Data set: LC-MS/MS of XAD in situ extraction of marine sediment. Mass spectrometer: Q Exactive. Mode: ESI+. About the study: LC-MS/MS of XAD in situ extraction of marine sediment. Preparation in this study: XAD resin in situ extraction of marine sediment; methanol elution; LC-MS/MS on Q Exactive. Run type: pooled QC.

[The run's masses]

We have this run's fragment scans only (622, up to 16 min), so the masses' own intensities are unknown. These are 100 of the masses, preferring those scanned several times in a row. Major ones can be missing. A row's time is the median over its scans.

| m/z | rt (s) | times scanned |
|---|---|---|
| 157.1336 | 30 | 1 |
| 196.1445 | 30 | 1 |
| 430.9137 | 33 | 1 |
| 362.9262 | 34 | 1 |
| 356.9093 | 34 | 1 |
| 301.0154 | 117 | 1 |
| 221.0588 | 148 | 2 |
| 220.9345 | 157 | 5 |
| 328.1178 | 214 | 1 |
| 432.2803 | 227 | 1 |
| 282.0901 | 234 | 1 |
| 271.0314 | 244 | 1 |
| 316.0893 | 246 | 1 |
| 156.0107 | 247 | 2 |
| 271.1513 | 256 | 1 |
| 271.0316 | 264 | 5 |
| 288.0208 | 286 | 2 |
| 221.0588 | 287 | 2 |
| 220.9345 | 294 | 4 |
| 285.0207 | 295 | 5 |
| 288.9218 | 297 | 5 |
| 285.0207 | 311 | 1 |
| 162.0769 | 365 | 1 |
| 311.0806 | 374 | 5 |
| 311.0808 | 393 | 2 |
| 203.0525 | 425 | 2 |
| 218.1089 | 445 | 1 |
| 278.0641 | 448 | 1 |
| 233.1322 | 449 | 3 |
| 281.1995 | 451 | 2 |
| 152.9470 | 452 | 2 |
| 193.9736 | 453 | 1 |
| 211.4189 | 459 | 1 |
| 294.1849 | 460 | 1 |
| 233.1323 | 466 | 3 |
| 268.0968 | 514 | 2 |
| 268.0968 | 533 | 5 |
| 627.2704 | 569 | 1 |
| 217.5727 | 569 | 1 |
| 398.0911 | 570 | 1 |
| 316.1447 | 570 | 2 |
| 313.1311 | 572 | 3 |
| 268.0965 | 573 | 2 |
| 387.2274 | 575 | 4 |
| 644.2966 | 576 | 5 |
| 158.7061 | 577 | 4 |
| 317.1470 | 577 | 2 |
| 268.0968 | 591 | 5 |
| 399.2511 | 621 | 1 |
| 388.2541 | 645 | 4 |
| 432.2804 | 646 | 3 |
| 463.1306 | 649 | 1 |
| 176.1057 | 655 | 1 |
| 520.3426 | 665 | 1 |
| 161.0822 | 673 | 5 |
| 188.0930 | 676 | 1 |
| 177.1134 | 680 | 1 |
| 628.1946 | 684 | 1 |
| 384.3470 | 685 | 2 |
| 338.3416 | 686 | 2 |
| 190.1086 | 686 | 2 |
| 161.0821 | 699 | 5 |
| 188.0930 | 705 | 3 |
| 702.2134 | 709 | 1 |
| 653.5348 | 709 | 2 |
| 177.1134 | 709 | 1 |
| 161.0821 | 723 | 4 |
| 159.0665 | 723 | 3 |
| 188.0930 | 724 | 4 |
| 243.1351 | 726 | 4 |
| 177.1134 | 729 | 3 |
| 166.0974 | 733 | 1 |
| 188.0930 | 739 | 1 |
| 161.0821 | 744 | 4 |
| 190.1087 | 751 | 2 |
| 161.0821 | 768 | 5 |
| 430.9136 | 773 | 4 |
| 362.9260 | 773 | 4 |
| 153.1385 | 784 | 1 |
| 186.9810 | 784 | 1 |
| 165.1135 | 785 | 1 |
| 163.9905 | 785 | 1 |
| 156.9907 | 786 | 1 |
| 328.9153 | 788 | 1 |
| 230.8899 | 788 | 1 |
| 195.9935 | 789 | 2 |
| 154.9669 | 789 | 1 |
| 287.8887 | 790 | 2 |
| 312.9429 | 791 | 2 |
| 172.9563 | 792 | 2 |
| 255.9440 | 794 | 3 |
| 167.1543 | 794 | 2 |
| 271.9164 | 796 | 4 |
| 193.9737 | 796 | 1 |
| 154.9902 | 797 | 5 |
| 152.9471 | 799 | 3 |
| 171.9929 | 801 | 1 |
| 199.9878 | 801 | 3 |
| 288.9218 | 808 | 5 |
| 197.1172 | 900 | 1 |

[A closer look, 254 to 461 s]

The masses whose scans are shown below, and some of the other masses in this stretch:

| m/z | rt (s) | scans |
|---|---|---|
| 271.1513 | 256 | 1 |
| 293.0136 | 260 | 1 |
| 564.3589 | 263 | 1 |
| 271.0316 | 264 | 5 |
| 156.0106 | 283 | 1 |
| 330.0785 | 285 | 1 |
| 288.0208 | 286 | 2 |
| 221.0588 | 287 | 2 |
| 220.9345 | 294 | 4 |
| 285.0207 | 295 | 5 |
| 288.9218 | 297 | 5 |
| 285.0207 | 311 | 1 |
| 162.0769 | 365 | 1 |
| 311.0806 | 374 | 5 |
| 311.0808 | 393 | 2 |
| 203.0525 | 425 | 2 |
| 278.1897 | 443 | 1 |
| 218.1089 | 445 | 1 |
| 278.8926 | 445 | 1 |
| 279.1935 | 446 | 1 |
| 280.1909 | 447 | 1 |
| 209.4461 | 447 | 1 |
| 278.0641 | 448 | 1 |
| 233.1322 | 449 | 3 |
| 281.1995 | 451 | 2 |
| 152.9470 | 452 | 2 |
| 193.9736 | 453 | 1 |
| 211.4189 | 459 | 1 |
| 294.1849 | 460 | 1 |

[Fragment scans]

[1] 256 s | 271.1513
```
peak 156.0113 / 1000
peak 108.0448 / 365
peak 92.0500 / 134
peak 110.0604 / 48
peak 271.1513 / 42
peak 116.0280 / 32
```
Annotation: Fragments with one fitting formula: 108.0448 C6H6NO+. No formula scored well. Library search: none.

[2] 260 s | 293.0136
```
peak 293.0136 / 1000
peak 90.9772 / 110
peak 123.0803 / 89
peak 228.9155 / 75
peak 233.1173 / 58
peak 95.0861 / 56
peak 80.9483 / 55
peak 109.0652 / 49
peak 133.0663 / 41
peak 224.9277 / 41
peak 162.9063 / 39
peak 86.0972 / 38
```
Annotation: The ion is C9H10N4NaO2S2+. This ion alone may not settle the call.

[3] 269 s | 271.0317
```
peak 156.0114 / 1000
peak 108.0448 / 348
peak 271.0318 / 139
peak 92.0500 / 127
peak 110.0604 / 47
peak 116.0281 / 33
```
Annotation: [M+H]+, C9H10N4O2S2, Cc1nnc(NS(=O)(=O)c2ccc(N)cc2)s1, sulfamethizole [level 2].
Peak assignments: 271.0318 = C9H11N4O2S2+ (precursor); 156.0114 = C6H6NO2S+ from *S(=O)(=O)c1ccc(N)cc1; 116.0281 = C3H6N3S+ (loss of C6H5NO2S); 110.0604 = C6H8NO+ (loss of C3H3N3OS2); 108.0448 = C6H6NO+ (loss of C3H5N3OS2); 92.0500 = C6H6N+ from *c1ccc(N)cc1

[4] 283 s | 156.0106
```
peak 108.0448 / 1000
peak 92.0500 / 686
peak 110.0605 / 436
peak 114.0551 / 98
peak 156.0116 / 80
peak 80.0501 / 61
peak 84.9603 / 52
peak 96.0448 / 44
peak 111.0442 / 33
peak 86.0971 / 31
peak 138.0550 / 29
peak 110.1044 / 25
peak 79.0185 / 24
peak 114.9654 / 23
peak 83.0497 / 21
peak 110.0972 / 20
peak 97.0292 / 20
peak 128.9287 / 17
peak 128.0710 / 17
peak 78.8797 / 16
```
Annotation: Ion C6H6NO2S+, likely [M+H]+ of C6H5NO2S; structure open. Estimated probability 0.85.
Peak assignments: 156.0116 = C6H6NO2S+ (precursor); 108.0448 = C6H6NO+ (loss of OS); 96.0448 = C5H6NO+ (loss of COS); 92.0500 = C6H6N+ (loss of O2S); 80.0501 = C5H6N+ (loss of CO2S)

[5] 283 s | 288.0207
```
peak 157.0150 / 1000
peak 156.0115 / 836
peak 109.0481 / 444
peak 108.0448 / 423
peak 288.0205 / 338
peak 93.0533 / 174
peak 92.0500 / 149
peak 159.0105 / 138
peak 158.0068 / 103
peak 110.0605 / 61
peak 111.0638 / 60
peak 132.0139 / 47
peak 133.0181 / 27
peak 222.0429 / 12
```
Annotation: The ion is C10H11ClN3O3S+. Estimated probability 0.94.
Peak assignments: 288.0205 = C10H11ClN3O3S+ (precursor); 159.0105 = C4H5N3O2S+•; 156.0115 = C6H6NO2S+ (loss of C4H5ClN2O); 110.0605 = C6H8NO+ (loss of C4H3ClN2O2S); 108.0448 = C6H6NO+ (loss of C4H5ClN2O2S); 92.0500 = C6H6N+ (loss of C4H5ClN2O3S)

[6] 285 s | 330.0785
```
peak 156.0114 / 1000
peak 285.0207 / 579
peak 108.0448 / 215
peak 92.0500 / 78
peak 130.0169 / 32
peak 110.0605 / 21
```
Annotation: Neutral losses: C2H7N to 285.0207. Fragments with one fitting formula: 108.0448 C6H6NO+, 92.0500 C6H6N+. No formula scored well. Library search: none.

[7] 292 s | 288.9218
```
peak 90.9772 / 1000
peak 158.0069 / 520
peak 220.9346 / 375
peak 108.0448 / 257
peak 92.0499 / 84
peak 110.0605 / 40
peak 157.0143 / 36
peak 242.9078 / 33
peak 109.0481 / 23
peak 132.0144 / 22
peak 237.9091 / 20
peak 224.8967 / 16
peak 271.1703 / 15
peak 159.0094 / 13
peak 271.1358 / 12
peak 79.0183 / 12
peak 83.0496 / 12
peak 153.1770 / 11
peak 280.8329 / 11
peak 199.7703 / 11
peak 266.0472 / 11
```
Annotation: Likely inorganic or metal-containing ion. This scan alone may not settle the call. Estimated probability 0.78.

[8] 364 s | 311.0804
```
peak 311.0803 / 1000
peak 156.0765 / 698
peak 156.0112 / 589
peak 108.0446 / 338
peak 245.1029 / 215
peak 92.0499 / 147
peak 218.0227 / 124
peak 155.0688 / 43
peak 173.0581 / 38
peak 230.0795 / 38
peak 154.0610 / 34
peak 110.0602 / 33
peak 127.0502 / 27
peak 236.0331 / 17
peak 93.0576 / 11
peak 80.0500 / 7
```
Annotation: [M+H]+ of C12H14N4O4S, probably Sulfadimethoxine, COc1cc(NS(=O)(=O)c2ccc(N)cc2)nc(OC)n1. Estimated probability 0.79. Likely class: Benzene and substituted derivatives.
Possible structures for C12H14N4O4S [M+H]+ (probability): Sulfadimethoxine, COc1cc(NS(=O)(=O)c2ccc(N)cc2)nc(OC)n1 79%; sulphamoprine, COc1cc(OC)nc(NS(=O)(=O)c2ccc(N)cc2)n1 9%; Sulfadoxine, COc1ncnc(NS(=O)(=O)c2ccc(N)cc2)c1OC 5%; something else 7%
Peak assignments: 311.0803 = C12H15N4O4S+ (precursor); 218.0227 = C6H8N3O4S+ from *S(=O)(=O)Nc1cc(OC)nc(OC)n1; 156.0765 = C6H10N3O2+ from *Nc1cc(OC)nc(OC)n1; 156.0112 = C6H6NO2S+ from *S(=O)(=O)c1ccc(N)cc1; 154.0610 = C6H8N3O2+ from *Nc1cc(OC)nc(OC)n1; 110.0602 = C6H8NO+; 108.0446 = C6H6NO+; 92.0499 = C6H6N+ from *c1ccc(N)cc1

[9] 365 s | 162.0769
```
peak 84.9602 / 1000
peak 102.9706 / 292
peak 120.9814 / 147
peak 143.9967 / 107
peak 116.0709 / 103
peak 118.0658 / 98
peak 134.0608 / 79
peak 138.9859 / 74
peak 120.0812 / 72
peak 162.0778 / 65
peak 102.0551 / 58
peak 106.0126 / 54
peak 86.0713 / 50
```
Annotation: Tentative composition C6H12NO4+. Much of the strong signal is not assigned to this ion.

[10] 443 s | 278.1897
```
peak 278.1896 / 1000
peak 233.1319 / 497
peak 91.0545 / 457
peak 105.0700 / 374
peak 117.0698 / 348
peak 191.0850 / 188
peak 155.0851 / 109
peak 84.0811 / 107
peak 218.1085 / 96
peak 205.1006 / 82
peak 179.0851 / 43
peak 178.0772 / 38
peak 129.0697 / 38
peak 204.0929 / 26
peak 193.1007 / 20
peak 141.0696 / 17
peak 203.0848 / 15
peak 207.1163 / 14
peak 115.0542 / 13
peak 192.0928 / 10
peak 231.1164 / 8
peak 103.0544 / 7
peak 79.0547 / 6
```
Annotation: Neutral losses: C2H7N to 233.1319. Fragments with one fitting formula: 129.0697 C10H9+, 117.0698 C9H9+, 105.0700 C8H9+, 91.0545 C7H7+, 84.0811 C5H10N+. Often a marker: 91.0545 (benzyl or tropylium), 84.0811 (lysine or pipecolate immonium); isomers are possible. No formula scored well. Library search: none.

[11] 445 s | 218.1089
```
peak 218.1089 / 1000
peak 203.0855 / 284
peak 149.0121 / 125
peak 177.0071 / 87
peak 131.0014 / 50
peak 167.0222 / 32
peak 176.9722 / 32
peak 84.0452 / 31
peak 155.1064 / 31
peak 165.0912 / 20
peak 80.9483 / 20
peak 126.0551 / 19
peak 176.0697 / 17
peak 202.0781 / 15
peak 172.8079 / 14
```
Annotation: No formula scored well. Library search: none.

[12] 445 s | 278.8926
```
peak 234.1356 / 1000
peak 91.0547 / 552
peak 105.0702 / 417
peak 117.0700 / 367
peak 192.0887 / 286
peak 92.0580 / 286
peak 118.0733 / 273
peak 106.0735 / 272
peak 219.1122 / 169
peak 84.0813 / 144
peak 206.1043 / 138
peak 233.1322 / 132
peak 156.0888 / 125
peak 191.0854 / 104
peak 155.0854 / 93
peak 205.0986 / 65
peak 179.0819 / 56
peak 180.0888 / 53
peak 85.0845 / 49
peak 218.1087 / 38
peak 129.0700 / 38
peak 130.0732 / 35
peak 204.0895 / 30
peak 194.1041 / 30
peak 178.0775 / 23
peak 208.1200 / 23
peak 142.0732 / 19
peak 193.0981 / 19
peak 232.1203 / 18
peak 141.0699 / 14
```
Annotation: No formula scored well. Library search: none.

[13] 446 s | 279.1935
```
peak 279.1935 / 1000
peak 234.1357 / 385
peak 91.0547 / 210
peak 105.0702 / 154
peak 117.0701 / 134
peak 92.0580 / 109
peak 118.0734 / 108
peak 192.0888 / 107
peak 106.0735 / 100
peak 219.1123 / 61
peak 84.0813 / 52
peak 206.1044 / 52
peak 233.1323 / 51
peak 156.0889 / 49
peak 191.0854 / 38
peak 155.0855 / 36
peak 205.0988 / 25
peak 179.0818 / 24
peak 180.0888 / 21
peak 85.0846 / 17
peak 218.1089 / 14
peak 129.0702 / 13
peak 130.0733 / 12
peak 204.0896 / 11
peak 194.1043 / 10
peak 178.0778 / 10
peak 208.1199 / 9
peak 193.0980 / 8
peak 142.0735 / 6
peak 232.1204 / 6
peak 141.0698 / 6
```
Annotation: Neutral losses: C2H7N to 234.1357. Fragments with one fitting formula: 84.0813 C5H10N+. No formula scored well. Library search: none.

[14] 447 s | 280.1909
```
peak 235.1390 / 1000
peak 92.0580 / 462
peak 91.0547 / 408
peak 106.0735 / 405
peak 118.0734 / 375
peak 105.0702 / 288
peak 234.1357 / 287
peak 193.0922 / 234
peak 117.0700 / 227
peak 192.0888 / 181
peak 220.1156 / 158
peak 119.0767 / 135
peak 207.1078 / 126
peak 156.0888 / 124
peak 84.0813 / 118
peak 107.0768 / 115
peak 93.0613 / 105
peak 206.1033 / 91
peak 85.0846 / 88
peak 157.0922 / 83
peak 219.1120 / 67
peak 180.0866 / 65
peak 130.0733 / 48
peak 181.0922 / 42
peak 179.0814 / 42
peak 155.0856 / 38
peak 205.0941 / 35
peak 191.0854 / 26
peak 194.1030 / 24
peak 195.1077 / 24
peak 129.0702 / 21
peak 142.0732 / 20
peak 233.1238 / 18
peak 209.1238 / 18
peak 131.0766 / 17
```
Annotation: Fragments with one fitting formula: 117.0700 C9H9+, 105.0702 C8H9+, 91.0547 C7H7+, 84.0813 C5H10N+. Often a marker: 91.0547 (benzyl or tropylium); isomers are possible. No formula scored well. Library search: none.

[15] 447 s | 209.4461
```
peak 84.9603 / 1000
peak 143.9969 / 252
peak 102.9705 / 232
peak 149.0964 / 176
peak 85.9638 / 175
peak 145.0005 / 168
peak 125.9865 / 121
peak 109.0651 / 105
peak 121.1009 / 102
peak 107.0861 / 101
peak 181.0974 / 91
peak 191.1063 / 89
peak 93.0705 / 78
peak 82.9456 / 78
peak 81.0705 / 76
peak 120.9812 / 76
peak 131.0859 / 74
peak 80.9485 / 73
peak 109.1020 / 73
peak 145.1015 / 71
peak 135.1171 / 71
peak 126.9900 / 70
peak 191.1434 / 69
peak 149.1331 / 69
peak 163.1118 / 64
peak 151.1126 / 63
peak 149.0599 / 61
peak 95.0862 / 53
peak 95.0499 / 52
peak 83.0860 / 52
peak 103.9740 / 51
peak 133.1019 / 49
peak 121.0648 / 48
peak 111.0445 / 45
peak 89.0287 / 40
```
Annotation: No formula scored well. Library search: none.

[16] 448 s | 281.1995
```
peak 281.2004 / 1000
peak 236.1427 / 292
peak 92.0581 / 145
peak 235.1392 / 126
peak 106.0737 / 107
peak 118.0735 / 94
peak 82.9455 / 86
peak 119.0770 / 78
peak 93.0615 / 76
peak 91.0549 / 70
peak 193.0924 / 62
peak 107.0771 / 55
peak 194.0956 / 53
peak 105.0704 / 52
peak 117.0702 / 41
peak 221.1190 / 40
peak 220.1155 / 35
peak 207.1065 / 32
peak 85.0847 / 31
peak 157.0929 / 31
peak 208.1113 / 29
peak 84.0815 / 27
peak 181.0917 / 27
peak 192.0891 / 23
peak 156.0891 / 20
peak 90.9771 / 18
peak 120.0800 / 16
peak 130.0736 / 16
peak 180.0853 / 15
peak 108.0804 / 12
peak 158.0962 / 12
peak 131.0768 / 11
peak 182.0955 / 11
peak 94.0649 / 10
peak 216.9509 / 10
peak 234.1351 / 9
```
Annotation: Neutral losses: C2H7N to 236.1427. Fragments with one fitting formula: 117.0702 C9H9+, 105.0704 C8H9+, 91.0549 C7H7+, 84.0815 C5H10N+. Often a marker: 91.0549 (benzyl or tropylium); isomers are possible. No formula scored well. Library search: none.

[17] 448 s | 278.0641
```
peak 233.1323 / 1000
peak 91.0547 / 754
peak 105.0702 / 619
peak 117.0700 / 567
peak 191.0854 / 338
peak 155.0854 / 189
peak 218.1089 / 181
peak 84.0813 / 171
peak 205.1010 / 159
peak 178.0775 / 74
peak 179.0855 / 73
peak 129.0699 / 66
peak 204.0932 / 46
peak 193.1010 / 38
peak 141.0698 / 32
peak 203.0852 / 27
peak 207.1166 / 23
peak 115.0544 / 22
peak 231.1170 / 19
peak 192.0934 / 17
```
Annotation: Fragments with one fitting formula: 117.0700 C9H9+, 91.0547 C7H7+, 84.0813 C5H10N+. Often a marker: 91.0547 (benzyl or tropylium), 84.0813 (lysine or pipecolate immonium); isomers are possible. No formula scored well. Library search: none.

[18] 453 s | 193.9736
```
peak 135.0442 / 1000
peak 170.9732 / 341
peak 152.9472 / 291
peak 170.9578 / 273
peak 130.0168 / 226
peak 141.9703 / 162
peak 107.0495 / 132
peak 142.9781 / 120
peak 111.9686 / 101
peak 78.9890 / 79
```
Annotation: Likely inorganic or metal-containing ion. Estimated probability 0.80.

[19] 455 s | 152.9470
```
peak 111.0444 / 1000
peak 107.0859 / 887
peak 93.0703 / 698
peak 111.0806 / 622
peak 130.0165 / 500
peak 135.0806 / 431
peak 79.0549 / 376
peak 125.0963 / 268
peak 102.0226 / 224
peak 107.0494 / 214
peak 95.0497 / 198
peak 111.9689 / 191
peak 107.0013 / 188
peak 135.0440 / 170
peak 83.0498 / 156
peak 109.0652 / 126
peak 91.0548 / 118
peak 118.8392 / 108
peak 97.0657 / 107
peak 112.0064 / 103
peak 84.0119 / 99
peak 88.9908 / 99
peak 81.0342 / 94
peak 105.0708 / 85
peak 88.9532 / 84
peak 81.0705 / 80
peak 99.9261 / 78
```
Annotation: No formula scored well. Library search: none.

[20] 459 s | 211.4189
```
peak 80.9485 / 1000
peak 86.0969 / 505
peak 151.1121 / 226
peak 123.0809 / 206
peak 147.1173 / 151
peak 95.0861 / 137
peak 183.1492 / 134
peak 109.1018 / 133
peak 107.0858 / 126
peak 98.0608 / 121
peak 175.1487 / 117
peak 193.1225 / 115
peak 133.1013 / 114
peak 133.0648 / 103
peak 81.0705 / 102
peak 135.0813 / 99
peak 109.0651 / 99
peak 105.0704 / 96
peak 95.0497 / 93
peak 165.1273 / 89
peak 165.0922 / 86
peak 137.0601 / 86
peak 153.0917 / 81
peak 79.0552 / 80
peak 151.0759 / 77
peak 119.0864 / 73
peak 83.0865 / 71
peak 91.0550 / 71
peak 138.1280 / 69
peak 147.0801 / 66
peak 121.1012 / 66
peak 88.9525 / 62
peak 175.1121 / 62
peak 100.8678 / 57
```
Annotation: No formula scored well. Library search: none.

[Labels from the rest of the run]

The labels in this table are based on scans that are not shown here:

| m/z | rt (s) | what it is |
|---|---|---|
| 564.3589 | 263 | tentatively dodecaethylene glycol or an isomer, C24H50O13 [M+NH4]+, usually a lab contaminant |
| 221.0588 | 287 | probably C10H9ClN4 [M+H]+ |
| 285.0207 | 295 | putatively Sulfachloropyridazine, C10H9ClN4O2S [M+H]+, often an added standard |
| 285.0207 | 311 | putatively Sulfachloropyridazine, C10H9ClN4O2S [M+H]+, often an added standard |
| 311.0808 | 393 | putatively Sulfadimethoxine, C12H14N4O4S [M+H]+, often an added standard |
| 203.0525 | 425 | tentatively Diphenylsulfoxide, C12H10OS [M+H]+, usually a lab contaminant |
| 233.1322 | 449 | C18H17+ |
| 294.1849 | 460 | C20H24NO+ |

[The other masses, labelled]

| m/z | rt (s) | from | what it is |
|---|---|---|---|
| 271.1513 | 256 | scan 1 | no label |
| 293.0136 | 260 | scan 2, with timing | probably [M+Na]+ of the molecule that gives 271.0316 (putatively sulfamethizole), often an added standard |
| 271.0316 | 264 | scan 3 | putatively sulfamethizole, C9H10N4O2S2 [M+H]+, often an added standard |
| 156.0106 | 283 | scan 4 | probably C6H5NO2S [M+H]+ |
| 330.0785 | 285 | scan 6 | no label |
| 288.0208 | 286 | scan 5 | C10H11ClN3O3S+ |
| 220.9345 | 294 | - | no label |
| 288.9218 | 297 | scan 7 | probably an inorganic or metal-containing ion |
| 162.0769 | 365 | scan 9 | tentatively C6H12NO4+ (the spectrum may be mixed) |
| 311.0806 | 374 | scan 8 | likely Sulfadimethoxine, C12H14N4O4S [M+H]+, often an added standard |
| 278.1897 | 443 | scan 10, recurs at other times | no label (perhaps background, or a peak's tail) |
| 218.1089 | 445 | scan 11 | no label |
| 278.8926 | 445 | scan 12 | no label |
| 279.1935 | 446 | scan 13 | no label |
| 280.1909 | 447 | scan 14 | no label |
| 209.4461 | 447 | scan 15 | no label |
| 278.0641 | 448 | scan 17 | no label |
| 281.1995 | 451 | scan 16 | no label |
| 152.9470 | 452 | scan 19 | no label |
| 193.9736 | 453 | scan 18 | probably an inorganic or metal-containing ion |
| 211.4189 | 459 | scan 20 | no label |

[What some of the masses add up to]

- At 264 s, 2 masses probably come from one molecule, putatively sulfamethizole (C9H10N4O2S2), often an added standard: 271.0316 [M+H]+ and 293.0136 [M+Na]+.